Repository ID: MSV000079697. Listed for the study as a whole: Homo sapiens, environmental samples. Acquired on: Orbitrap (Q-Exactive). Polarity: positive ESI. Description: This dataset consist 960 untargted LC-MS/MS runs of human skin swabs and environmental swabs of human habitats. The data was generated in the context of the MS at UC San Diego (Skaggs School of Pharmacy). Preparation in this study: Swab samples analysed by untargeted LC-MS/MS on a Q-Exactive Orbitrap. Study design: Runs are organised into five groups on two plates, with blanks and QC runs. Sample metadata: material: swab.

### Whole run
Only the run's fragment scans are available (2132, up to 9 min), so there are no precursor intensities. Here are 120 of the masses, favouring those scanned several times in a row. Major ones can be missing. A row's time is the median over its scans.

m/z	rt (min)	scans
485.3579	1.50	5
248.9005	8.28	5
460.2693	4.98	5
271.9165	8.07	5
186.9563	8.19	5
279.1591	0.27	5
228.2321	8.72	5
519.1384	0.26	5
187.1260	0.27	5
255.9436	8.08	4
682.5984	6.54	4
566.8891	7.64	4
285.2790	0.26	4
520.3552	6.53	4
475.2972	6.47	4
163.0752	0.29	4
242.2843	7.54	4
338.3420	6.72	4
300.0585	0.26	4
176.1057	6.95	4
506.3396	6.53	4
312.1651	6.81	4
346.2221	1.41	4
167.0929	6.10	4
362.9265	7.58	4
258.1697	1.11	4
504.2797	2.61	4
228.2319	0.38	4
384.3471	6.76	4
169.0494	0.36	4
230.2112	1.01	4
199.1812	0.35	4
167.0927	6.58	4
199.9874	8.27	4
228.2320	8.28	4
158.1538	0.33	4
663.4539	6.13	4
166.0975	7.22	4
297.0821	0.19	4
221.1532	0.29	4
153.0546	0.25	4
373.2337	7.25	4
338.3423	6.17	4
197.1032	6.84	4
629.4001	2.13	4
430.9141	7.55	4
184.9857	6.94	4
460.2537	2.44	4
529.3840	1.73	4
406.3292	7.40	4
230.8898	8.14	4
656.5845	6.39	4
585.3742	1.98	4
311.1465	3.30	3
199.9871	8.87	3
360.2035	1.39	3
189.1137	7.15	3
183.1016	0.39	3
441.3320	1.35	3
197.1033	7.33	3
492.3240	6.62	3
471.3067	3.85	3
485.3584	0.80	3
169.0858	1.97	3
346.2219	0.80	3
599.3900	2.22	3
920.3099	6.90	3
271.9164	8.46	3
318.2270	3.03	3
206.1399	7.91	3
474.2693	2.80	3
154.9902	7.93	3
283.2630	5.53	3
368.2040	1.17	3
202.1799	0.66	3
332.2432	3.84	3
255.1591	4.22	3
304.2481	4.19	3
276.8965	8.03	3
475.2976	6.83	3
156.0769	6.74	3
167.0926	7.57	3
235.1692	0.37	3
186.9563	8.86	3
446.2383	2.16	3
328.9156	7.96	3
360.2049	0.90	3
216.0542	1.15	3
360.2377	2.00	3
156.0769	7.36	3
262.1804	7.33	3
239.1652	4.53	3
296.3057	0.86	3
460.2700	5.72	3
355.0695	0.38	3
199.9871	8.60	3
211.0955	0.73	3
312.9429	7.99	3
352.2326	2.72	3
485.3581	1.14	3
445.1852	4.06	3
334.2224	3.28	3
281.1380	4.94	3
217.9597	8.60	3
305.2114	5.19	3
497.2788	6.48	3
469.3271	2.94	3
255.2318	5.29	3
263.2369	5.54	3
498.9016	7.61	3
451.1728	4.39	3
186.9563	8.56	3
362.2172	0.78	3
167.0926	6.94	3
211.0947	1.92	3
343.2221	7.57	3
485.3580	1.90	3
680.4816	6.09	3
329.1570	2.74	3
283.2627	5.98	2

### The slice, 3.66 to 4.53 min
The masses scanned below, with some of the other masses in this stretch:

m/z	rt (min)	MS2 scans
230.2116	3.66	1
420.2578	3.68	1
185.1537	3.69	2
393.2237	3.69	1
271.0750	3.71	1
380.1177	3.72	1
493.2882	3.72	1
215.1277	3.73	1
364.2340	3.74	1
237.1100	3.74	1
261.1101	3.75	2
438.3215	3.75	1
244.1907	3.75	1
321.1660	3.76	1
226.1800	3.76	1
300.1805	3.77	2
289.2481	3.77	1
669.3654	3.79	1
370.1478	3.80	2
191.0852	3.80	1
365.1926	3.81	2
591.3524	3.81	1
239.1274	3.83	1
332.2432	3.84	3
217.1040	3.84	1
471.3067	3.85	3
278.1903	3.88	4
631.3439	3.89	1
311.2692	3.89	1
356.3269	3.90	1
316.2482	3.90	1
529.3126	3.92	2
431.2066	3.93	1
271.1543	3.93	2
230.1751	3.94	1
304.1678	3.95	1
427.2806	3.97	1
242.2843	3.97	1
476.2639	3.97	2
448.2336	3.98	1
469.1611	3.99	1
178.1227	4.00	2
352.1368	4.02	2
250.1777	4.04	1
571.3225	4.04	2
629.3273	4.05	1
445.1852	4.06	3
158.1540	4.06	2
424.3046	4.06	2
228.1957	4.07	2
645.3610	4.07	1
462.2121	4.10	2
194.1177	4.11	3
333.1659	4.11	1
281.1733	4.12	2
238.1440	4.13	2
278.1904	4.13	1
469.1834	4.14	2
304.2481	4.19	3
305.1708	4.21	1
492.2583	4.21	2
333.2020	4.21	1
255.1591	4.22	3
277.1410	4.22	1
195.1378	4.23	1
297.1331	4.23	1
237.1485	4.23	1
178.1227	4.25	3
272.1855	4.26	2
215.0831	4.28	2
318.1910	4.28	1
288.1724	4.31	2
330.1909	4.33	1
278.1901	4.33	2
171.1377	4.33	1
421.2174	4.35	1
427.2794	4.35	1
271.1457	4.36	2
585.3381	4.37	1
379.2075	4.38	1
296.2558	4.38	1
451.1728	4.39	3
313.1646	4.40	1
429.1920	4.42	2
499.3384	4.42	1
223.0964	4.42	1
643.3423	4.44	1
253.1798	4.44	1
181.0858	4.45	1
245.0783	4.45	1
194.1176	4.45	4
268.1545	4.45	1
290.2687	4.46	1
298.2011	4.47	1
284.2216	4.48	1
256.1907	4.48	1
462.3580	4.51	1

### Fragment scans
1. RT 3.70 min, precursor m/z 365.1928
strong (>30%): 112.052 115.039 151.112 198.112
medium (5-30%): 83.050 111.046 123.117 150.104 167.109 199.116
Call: Best ion formula, uncertain: C18H30NaO6+. A better scan would help confirm this.
Assigned peaks:
- 151.112 = C10H15O+
- 150.104 = C10H14O+•
- 115.039 = C5H7O3+
- 83.050 = C5H7O+

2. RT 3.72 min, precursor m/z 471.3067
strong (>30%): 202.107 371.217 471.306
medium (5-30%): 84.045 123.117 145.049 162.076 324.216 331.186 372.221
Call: Best ion formula, uncertain: C24H43N2O7+.
Assigned peaks:
- 471.306 = C24H43N2O7+ (precursor)
- 371.217 = C18H31N2O6+
- 331.186 = C15H27N2O6+
- 324.216 = C18H30NO4+
- 202.107 = C9H16NO4+
- 162.076 = C6H12NO4+
- 145.049 = C6H9O4+
- 84.045 = C4H6NO+

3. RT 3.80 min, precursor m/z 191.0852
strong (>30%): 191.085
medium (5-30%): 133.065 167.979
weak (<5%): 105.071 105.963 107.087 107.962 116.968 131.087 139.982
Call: Best ion formula, uncertain: C15H11+. May be an in-source fragment.

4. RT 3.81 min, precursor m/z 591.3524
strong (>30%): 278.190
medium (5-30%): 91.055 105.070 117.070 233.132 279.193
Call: Low-mass fragments fit 117.070 C9H9+, 105.070 C8H9+, 91.055 C7H7+.

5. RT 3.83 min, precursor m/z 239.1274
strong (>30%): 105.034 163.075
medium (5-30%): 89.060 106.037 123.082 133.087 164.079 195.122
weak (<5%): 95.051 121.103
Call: C13H19O4+; most likely C13H18O4 as [M+H]+. No structure assigned. Class: Benzene and substituted derivatives. A better scan would help confirm this.
Assigned peaks:
- 163.075 = C10H11O2+
- 105.034 = C7H5O+
- 89.060 = C4H9O2+
Chance of each structure for C13H18O4 [M+H]+:
- 1-(2-hydroxypropoxy)propan-2-yl benzoate, CC(O)COCC(C)OC(=O)c1ccccc1, p=0.15
- none of these, p=0.85

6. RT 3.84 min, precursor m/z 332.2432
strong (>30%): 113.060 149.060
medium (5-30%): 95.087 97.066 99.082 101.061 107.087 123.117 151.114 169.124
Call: Best ion formula, uncertain: C17H34NO5+.
Assigned peaks:
- 149.060 = C9H9O2+
- 113.060 = C6H9O2+

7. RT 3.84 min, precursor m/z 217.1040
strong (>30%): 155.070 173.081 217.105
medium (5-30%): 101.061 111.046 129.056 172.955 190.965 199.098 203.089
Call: No confident match or formula.

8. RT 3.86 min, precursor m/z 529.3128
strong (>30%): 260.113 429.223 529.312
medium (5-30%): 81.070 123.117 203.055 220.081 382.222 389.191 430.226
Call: Candidate ion formulas, none certain: C26H45N2O9+, score 0.13. Low-mass fragments fit 81.070 C6H9+.

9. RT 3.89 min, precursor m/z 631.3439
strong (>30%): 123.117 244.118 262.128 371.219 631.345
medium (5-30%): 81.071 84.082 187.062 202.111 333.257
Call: Not annotated.

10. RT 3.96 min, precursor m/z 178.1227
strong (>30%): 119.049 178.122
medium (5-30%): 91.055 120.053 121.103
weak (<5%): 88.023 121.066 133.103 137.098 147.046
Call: The ion is C11H16NO+.
Assigned peaks:
- 178.122 = C11H16NO+ (precursor)
- 119.049 = C8H7O+
- 91.055 = C7H7+

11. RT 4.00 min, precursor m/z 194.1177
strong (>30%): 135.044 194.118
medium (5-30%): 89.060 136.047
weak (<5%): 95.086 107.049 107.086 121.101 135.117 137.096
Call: The ion is C11H16NO2+.
Assigned peaks:
- 194.118 = C11H16NO2+ (precursor)
- 137.096 = C9H13O+
- 135.117 = C10H15+
- 135.044 = C8H7O2+
- 107.086 = C8H11+
- 107.049 = C7H7O+
- 95.086 = C7H11+

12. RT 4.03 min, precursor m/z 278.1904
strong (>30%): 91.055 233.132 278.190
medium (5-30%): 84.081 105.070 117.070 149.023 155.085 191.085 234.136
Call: The ion is C20H24N+. Class: Dibenzocycloheptenes.
Assigned peaks:
- 278.190 = C20H24N+ (precursor)
- 233.132 = C18H17+
- 191.085 = C15H11+
- 155.085 = C12H11+
- 117.070 = C9H9+
- 105.070 = C8H9+
- 91.055 = C7H7+
- 84.081 = C5H10N+

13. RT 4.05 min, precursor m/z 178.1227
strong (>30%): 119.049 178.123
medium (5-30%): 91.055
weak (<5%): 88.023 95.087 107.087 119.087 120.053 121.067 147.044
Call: The ion is C11H16NO+.
Assigned peaks:
- 178.123 = C11H16NO+ (precursor)
- 119.049 = C8H7O+
- 91.055 = C7H7+

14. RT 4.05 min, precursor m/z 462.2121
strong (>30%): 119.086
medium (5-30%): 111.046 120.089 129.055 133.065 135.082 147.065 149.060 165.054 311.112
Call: C24H32NO8+; most likely C24H28O8 as [M+NH4]+. No structure assigned.
Assigned peaks:
- 311.112 = C15H19O7+
- 165.054 = C9H9O3+
- 149.060 = C9H9O2+
- 147.065 = C6H11O4+
- 133.065 = C9H9O+
- 129.055 = C6H9O3+
- 119.086 = C9H11+

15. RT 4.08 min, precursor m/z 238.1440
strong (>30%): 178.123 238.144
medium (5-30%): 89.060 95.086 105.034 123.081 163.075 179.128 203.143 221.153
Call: The ion is C13H20NO3+.
Assigned peaks:
- 238.144 = C13H20NO3+ (precursor)
- 178.123 = C11H16NO+
- 163.075 = C10H11O2+
- 123.081 = C8H11O+
- 105.034 = C7H5O+
- 95.086 = C7H11+

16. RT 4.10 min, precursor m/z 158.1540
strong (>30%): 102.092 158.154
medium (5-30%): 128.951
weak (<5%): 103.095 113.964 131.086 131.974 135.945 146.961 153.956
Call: C9H20NO+; most likely C9H19NO as [M+H]+. No structure assigned.
Assigned peaks:
- 158.154 = C9H20NO+ (precursor)
- 102.092 = C5H12NO+

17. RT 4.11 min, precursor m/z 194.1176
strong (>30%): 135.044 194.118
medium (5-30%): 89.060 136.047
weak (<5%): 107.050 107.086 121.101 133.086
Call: The ion is C11H16NO2+.
Assigned peaks:
- 194.118 = C11H16NO2+ (precursor)
- 135.044 = C8H7O2+
- 107.086 = C8H11+
- 107.050 = C7H7O+

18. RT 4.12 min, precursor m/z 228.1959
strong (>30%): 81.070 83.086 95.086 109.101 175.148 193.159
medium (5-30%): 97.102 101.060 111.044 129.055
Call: The ion is C13H26NO2+. Class: Fatty Acyls.
Assigned peaks:
- 193.159 = C13H21O+
- 175.148 = C13H19+
- 111.044 = C6H7O2+
- 109.101 = C8H13+
- 101.060 = C5H9O2+
- 97.102 = C7H13+
- 95.086 = C7H11+
- 83.086 = C6H11+
- 81.070 = C6H9+

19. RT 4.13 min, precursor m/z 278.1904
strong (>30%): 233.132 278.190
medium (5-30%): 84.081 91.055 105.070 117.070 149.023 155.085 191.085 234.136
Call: The ion is C20H24N+. Class: Dibenzocycloheptenes.
Assigned peaks:
- 278.190 = C20H24N+ (precursor)
- 233.132 = C18H17+
- 191.085 = C15H11+
- 155.085 = C12H11+
- 117.070 = C9H9+
- 105.070 = C8H9+
- 91.055 = C7H7+
- 84.081 = C5H10N+

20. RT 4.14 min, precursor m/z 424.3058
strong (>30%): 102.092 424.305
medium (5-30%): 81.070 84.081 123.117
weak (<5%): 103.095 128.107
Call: The ion is C24H42NO5+.
Assigned peaks:
- 424.305 = C24H42NO5+ (precursor)
- 128.107 = C7H14NO+
- 102.092 = C5H12NO+
- 84.081 = C5H10N+
- 81.070 = C6H9+

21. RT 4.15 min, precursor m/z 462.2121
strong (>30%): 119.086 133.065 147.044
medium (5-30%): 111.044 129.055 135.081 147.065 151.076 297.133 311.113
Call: C24H32NO8+; most likely C24H28O8 as [M+NH4]+. No structure assigned.
Assigned peaks:
- 311.113 = C15H19O7+
- 297.133 = C15H21O6+
- 151.076 = C9H11O2+
- 147.065 = C6H11O4+
- 147.044 = C9H7O2+
- 135.081 = C9H11O+
- 133.065 = C9H9O+
- 129.055 = C6H9O3+
- 119.086 = C9H11+
- 111.044 = C6H7O2+

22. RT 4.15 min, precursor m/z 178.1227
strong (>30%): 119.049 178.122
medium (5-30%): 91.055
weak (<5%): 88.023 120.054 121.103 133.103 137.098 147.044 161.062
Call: The ion is C11H16NO+.
Assigned peaks:
- 178.122 = C11H16NO+ (precursor)
- 119.049 = C8H7O+
- 91.055 = C7H7+

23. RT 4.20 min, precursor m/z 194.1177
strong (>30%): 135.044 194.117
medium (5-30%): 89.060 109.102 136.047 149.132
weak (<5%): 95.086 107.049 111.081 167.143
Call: The ion is C11H16NO2+.
Assigned peaks:
- 194.117 = C11H16NO2+ (precursor)
- 135.044 = C8H7O2+
- 111.081 = C7H11O+
- 109.102 = C8H13+
- 107.049 = C7H7O+
- 95.086 = C7H11+

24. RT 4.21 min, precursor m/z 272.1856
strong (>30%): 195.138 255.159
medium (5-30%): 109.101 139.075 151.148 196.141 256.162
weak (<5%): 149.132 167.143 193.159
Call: The ion is C14H26NO4+.
Assigned peaks:
- 255.159 = C14H23O4+
- 195.138 = C12H19O2+
- 151.148 = C11H19+
- 149.132 = C11H17+
- 139.075 = C8H11O2+
- 109.101 = C8H13+

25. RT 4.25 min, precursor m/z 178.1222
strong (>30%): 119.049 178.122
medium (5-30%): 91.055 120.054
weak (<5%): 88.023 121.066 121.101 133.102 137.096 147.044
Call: The ion is C11H16NO+.
Assigned peaks:
- 178.122 = C11H16NO+ (precursor)
- 137.096 = C9H13O+
- 121.101 = C9H13+
- 119.049 = C8H7O+
- 91.055 = C7H7+

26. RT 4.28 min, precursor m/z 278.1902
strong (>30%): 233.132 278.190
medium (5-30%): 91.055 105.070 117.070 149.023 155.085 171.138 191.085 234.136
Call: The ion is C20H24N+. Class: Dibenzocycloheptenes.
Assigned peaks:
- 278.190 = C20H24N+ (precursor)
- 233.132 = C18H17+
- 191.085 = C15H11+
- 155.085 = C12H11+
- 117.070 = C9H9+
- 105.070 = C8H9+
- 91.055 = C7H7+

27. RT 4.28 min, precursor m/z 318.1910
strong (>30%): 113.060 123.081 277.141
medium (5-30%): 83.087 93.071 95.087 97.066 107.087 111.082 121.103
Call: Best ion formula, uncertain: C15H28NO6+. The call may need more than this one scan.

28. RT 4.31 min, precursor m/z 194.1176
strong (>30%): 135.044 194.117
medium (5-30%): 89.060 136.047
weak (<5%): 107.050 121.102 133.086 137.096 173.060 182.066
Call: The ion is C11H16NO2+.
Assigned peaks:
- 194.117 = C11H16NO2+ (precursor)
- 135.044 = C8H7O2+
- 107.050 = C7H7O+

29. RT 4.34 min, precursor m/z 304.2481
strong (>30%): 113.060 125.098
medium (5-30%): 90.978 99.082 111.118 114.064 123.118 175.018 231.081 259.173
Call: The ion is C16H34NO4+.
Assigned peaks:
- 113.060 = C6H9O2+
- 111.118 = C8H15+

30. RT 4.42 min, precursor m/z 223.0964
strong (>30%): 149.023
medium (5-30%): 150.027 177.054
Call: Best structure, with high confidence: Diethyl phthalate, CCOC(=O)c1ccccc1C(=O)OCC (C12H14O4, [M+H]+). Class: Benzene and substituted derivatives.
Assigned peaks:
- 177.054 = C10H9O3+
- 149.023 = C8H5O3+
Chance of each structure for C12H14O4 [M+H]+:
- Diethyl phthalate, CCOC(=O)c1ccccc1C(=O)OCC, p=0.92
- none of these, p=0.08

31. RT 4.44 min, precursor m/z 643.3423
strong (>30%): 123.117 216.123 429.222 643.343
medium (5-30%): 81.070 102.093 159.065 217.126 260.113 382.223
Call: Low-mass fragments fit 81.070 C6H9+.

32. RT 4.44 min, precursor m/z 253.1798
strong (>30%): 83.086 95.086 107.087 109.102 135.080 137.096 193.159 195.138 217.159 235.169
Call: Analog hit: 5-hydroxyculmorin | CC1(C)C(O)CCC2(C)C3C(O)CC2(C)C(O)C31 | [M+H-H2O]+ | delta +15.9949 | +O. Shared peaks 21, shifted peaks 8. Ion formula C15H25O3+. The scaffold is a hypothesis.
Assigned peaks:
- 235.169 = C15H23O2+
- 217.159 = C15H21O+
- 193.159 = C13H21O+
- 137.096 = C9H13O+
- 135.080 = C9H11O+
- 109.102 = C8H13+
- 95.086 = C7H11+
- 83.086 = C6H11+

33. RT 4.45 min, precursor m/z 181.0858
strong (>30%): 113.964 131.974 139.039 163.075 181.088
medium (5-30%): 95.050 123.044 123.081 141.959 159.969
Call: Best ion formula, uncertain: C10H13O3+.

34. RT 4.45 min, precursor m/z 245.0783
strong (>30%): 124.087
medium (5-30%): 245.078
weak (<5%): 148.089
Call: Comes out with scan 30, and together they fit one molecule, C12H14O4, as [M+H]+ there and [M+Na]+ here. That would make the ion C12H14NaO4+.

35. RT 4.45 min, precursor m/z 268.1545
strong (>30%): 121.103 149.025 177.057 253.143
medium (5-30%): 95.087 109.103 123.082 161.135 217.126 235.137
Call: Best ion formula, uncertain: C14H22NO4+. Much of the strong signal is not assigned to this ion.

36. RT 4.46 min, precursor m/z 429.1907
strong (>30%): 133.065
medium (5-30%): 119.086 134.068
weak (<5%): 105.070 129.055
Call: Best ion formula, uncertain: C24H29O7+.
Assigned peaks:
- 133.065 = C9H9O+
- 119.086 = C9H11+
- 105.070 = C8H9+

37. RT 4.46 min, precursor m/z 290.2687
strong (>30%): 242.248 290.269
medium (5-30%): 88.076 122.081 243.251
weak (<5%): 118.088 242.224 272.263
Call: C16H36NO3+; most likely C16H35NO3 as [M+H]+. No structure assigned. Class: Organonitrogen compounds.
Assigned peaks:
- 290.269 = C16H36NO3+ (precursor)
- 242.248 = C15H32NO+
- 122.081 = C4H12NO3+
- 88.076 = C4H10NO+
Chance of each structure for C16H35NO3 [M+H]+:
- N,N-bis(2-hydroxyethyl)dodecan-1-amine oxide, CCCCCCCCCCCC[N+]([O-])(CCO)CCO, p=0.46
- none of these, p=0.54

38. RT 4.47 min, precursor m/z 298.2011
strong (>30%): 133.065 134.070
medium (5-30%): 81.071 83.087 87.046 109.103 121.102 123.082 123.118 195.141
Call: Best ion formula, uncertain: C16H28NO4+. A better scan would help confirm this.
Assigned peaks:
- 133.065 = C9H9O+
- 121.102 = C9H13+
- 83.087 = C6H11+
- 81.071 = C6H9+

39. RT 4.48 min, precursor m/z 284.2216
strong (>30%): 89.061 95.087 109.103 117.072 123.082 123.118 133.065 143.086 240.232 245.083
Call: Best ion formula, uncertain: C16H30NO3+. The call may need more than this one scan.

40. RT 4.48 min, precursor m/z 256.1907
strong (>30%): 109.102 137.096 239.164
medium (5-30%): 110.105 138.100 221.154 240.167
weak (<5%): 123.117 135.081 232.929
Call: C14H26NO3+; most likely C14H22O3 as [M+NH4]+. No structure assigned.
Assigned peaks:
- 239.164 = C14H23O3+
- 221.154 = C14H21O2+
- 137.096 = C9H13O+
- 109.102 = C8H13+

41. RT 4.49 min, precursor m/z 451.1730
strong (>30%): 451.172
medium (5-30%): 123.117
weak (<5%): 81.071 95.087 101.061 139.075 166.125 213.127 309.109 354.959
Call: Best ion formula, uncertain: C24H28NaO7+. This ion alone may not settle the call.
Assigned peaks:
- 451.172 = C24H28NaO7+ (precursor)
- 213.127 = C15H17O+
- 139.075 = C8H11O2+
- 101.061 = C5H9O2+
- 95.087 = C7H11+

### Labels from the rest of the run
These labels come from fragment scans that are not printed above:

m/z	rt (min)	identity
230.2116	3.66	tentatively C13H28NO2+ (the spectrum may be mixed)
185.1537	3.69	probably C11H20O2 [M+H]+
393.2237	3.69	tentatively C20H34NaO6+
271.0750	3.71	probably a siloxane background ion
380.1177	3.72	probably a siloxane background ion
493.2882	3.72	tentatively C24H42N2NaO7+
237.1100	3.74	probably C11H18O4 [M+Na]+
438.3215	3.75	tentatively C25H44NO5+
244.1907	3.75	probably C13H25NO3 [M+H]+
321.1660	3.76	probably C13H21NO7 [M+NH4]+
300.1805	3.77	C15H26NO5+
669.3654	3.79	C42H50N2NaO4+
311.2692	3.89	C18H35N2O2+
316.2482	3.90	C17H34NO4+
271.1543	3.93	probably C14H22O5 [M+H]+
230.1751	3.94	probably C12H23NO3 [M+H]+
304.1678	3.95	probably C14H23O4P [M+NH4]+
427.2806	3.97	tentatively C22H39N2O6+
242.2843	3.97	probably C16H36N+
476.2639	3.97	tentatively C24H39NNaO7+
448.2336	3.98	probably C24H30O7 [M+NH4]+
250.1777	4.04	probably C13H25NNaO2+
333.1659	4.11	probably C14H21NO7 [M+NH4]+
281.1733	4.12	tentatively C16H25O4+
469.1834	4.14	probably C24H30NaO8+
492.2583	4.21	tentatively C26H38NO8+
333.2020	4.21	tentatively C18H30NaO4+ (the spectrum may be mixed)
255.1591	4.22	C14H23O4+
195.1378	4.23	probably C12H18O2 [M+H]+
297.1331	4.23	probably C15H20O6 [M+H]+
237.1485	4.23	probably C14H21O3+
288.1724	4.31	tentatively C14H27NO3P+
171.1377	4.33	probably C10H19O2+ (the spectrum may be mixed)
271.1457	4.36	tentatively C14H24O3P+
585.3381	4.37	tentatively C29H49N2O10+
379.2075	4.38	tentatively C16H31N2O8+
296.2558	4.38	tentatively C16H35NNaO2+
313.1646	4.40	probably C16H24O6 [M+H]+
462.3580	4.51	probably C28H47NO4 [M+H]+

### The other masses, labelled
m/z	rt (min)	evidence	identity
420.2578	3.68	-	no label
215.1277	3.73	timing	probably [M+H]+ of the molecule that gives 237.1100 (C11H18O4)
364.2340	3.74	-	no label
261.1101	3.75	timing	probably [M+Na]+ of the molecule that gives 239.1274 (C13H18O4)
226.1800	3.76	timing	probably [M+H-H2O]+ of the molecule that gives 244.1907 (C13H25NO3)
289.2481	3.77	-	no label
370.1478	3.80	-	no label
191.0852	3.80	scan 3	tentatively C15H11+
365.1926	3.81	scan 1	tentatively C18H30NaO6+
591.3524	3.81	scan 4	no label
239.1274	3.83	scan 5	probably C13H18O4 [M+H]+
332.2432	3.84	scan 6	tentatively C17H34NO5+
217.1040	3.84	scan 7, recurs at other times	no label (perhaps background, or a peak's tail)
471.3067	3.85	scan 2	tentatively C24H43N2O7+
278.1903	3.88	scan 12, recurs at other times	C20H24N+ (perhaps background, or a peak's tail)
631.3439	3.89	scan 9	no label
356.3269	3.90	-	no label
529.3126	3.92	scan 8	no label
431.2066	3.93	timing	probably [M+H]+ of the molecule that gives 448.2336 (C24H30O7)
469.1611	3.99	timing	probably [M+K]+ of the molecule that gives 448.2336 (C24H30O7)
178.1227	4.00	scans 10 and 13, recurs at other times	C11H16NO+ (perhaps background, or a peak's tail)
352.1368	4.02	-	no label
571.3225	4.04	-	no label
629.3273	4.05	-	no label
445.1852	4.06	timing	probably [M+H]+ of the molecule that gives 462.2121 (C24H28O8)
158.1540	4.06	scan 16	probably C9H19NO [M+H]+
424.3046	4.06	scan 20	C24H42NO5+
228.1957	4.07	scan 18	C13H26NO2+
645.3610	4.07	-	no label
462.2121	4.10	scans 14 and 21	probably C24H28O8 [M+NH4]+
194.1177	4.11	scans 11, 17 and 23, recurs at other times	C11H16NO2+ (perhaps background, or a peak's tail)
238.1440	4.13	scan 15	C13H20NO3+
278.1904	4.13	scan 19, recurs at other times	C20H24N+ (perhaps background, or a peak's tail)
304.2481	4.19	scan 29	C16H34NO4+
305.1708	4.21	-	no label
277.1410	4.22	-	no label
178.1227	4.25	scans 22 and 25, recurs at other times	C11H16NO+ (perhaps background, or a peak's tail)
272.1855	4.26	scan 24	C14H26NO4+
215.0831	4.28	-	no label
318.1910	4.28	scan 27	tentatively C15H28NO6+
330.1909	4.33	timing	probably [M+NH4]+ of the molecule that gives 313.1646 (C16H24O6)
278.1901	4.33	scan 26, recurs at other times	C20H24N+ (perhaps background, or a peak's tail)
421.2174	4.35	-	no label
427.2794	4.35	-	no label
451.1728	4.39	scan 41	tentatively C24H28NaO7+
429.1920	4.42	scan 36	tentatively C24H29O7+
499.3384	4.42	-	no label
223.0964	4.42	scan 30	Diethyl phthalate, C12H14O4 [M+H]+, usually a lab contaminant
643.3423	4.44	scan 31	no label
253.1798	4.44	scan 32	C15H25O3+
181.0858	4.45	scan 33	tentatively C10H13O3+
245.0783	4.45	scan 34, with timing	probably [M+Na]+ of the molecule that gives 223.0964 (Diethyl phthalate), usually a lab contaminant
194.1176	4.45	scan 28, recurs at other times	C11H16NO2+ (perhaps background, or a peak's tail)
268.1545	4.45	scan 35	tentatively C14H22NO4+ (the spectrum may be mixed)
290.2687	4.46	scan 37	probably C16H35NO3 [M+H]+
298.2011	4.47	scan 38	tentatively C16H28NO4+
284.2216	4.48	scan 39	tentatively C16H30NO3+
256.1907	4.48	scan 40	probably C14H22O3 [M+NH4]+

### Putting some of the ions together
- At 3.74 min, 2 masses probably come from one molecule, C11H18O4: 237.1100 [M+Na]+ and 215.1277 [M+H]+.
- At 3.75 min, 2 masses probably come from one molecule, C13H25NO3: 244.1907 [M+H]+ and 226.1800 [M+H-H2O]+.
- At 3.83 min, 2 masses probably come from one molecule, C13H18O4: 239.1274 [M+H]+ and 261.1101 [M+Na]+.
- At 3.98 min, 3 masses probably come from one molecule, C24H30O7: 448.2336 [M+NH4]+, 431.2066 [M+H]+ and 469.1611 [M+K]+.
- At 4.10 min, 2 masses probably come from one molecule, C24H28O8: 462.2121 [M+NH4]+ and 445.1852 [M+H]+.
- At 4.40 min, 2 masses probably come from one molecule, C16H24O6: 313.1646 [M+H]+ and 330.1909 [M+NH4]+.
- At 4.42 min, 2 masses probably come from one molecule, Diethyl phthalate (C12H14O4), usually a lab contaminant: 223.0964 [M+H]+ and 245.0783 [M+Na]+.